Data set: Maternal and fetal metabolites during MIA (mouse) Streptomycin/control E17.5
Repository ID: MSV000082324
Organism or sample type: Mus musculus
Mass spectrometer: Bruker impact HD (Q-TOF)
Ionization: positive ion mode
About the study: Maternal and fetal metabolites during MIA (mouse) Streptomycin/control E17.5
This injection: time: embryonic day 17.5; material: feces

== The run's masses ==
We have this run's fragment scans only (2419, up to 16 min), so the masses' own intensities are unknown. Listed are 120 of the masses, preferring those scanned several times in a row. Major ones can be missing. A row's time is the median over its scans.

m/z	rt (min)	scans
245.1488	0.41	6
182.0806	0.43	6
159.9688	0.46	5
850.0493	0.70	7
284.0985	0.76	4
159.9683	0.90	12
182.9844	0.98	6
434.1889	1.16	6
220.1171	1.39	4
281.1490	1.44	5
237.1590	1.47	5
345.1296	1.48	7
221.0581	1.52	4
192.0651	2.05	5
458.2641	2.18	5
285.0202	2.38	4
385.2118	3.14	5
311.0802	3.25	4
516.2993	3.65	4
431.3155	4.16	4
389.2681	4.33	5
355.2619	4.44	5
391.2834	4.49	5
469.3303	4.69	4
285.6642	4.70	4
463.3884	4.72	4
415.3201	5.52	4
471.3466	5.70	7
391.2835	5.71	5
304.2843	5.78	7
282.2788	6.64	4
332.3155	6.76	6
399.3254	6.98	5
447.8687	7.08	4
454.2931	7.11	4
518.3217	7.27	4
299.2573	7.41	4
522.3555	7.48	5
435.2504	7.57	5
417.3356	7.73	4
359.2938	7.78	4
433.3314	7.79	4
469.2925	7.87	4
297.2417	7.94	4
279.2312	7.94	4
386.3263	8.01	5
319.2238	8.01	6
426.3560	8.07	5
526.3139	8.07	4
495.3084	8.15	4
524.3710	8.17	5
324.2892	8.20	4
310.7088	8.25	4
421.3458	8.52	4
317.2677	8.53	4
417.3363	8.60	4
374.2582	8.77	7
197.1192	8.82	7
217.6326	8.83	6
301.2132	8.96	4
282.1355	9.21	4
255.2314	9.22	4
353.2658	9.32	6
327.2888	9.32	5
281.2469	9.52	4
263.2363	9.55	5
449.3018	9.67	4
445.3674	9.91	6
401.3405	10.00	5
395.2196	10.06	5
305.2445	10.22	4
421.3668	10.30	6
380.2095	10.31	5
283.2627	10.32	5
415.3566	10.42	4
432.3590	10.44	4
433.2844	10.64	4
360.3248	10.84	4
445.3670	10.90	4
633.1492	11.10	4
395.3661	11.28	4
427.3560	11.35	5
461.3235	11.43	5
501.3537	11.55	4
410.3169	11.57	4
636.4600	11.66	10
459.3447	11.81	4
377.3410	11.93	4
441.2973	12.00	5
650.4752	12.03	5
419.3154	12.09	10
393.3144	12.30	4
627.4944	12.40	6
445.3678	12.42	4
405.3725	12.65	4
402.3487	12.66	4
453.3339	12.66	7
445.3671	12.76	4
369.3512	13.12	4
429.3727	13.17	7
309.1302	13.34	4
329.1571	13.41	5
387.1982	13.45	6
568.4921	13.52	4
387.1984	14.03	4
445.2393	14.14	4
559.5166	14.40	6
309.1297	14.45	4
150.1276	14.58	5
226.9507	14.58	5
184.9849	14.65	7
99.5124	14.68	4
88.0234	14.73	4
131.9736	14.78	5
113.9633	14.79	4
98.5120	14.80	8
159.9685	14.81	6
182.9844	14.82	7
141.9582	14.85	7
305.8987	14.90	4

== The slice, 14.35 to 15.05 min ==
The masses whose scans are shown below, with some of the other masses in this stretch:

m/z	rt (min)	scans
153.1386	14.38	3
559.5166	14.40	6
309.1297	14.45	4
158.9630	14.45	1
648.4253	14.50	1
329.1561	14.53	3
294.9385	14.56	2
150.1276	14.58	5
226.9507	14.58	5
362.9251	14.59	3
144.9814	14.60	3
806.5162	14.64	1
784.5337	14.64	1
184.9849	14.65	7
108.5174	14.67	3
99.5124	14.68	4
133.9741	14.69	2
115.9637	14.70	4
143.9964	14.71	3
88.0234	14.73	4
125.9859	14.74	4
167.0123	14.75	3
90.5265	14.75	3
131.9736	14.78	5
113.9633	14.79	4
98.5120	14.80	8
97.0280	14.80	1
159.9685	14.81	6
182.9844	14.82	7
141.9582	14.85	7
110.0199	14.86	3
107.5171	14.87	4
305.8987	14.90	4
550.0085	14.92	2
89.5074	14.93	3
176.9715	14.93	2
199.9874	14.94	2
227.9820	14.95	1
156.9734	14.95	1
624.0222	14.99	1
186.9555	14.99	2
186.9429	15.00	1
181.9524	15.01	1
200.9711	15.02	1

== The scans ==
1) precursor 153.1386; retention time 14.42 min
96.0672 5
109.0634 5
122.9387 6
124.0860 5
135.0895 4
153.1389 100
Tentative composition C9H17N2+. This scan alone may not settle the call.

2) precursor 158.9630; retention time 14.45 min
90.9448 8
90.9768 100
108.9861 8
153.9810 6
Likely salt cluster ion.

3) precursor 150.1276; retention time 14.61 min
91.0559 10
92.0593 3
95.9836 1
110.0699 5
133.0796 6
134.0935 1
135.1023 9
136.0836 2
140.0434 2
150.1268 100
Tentative composition C10H16N+.

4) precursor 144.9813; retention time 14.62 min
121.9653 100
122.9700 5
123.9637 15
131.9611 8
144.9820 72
Likely inorganic or metal-containing ion.

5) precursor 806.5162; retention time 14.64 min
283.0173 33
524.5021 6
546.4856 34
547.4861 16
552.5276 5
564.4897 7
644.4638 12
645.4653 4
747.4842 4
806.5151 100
Precursor loses C6H10O5 to 644.4638. Likely the lipid PI-Cer 33:0;O3 (C39H78NO12P, [M+Na]+). Another ion of the same compound would help confirm this.

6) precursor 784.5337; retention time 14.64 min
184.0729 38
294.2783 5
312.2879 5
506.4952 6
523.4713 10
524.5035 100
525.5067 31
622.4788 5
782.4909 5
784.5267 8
Comes out with scan 5, and together they fit one molecule, C39H78NO12P, as [M+Na]+ there and [M+H]+ here. The ion is then C39H79NO12P+.

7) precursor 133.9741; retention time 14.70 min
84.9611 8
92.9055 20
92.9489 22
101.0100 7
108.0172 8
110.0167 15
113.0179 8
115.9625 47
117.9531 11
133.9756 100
Likely inorganic or metal-containing ion.

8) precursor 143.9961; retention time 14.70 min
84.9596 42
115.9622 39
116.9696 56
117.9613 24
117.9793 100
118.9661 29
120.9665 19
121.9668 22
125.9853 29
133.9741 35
Likely inorganic or metal-containing ion.

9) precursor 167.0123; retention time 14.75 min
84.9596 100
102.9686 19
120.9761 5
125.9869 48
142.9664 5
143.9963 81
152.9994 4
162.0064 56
Likely inorganic or metal-containing ion.

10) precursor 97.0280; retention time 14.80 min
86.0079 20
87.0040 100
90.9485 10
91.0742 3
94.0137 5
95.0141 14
Tentative composition C5H5O2+. Possibly formed in the source. Much of the strong signal is not assigned to this ion.

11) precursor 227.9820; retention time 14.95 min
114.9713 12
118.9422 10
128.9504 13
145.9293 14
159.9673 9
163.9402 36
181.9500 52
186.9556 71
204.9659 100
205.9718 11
Likely inorganic or metal-containing ion.

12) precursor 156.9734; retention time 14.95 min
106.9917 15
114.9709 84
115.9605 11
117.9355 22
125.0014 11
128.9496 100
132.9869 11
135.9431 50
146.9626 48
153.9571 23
Likely inorganic or metal-containing ion.

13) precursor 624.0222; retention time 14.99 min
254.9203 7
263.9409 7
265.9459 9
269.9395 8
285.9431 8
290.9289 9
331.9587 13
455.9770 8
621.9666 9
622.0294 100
Likely inorganic or metal-containing ion.

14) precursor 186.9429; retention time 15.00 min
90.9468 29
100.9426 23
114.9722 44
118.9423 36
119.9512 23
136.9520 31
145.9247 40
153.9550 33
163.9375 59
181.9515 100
Likely inorganic or metal-containing ion.

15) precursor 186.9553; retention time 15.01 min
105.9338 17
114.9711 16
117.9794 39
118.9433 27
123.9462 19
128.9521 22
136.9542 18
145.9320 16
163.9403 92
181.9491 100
Likely inorganic or metal-containing ion.

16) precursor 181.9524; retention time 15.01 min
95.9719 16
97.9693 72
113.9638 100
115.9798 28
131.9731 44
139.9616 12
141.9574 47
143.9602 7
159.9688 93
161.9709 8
Likely inorganic or metal-containing ion.

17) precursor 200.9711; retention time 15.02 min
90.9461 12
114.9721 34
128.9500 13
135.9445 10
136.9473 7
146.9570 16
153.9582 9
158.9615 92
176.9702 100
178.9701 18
Likely inorganic or metal-containing ion.

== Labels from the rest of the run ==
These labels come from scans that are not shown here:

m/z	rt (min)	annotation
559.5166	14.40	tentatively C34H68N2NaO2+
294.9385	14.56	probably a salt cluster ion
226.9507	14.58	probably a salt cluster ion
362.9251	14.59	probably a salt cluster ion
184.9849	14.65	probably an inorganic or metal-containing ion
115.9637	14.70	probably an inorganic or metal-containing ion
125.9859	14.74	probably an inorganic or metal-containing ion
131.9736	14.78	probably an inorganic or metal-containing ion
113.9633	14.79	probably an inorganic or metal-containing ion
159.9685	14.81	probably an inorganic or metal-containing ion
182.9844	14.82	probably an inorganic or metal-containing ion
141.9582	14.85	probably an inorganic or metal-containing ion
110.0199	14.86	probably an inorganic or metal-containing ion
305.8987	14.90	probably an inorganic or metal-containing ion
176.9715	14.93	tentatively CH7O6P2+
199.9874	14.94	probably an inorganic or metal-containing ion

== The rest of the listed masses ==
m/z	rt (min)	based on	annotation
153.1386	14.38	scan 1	tentatively C9H17N2+
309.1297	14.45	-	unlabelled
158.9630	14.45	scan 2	probably a salt cluster ion
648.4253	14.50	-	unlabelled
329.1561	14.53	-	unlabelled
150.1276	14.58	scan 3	tentatively C10H16N+
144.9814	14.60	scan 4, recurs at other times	probably an inorganic or metal-containing ion (perhaps background, or a peak's tail)
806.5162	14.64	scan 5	likely PI-Cer 33:0;O3, C39H78NO12P [M+Na]+
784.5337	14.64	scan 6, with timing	probably [M+H]+ of the molecule that gives 806.5162 (likely PI-Cer 33:0;O3)
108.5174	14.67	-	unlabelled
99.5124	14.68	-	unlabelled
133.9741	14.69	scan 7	probably an inorganic or metal-containing ion
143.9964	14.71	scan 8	probably an inorganic or metal-containing ion
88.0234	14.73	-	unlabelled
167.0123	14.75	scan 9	probably an inorganic or metal-containing ion
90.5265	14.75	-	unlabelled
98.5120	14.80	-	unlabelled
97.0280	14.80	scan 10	tentatively C5H5O2+ (the spectrum may be mixed)
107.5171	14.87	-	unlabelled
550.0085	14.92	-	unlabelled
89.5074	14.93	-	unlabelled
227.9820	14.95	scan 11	probably an inorganic or metal-containing ion
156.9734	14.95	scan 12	probably an inorganic or metal-containing ion
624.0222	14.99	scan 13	probably an inorganic or metal-containing ion
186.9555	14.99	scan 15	probably an inorganic or metal-containing ion
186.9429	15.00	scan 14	probably an inorganic or metal-containing ion
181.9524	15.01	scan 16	probably an inorganic or metal-containing ion
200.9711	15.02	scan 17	probably an inorganic or metal-containing ion

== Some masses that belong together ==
- At 14.64 min, 2 masses probably come from one molecule, likely PI-Cer 33:0;O3 (C39H78NO12P): 806.5162 [M+Na]+ and 784.5337 [M+H]+.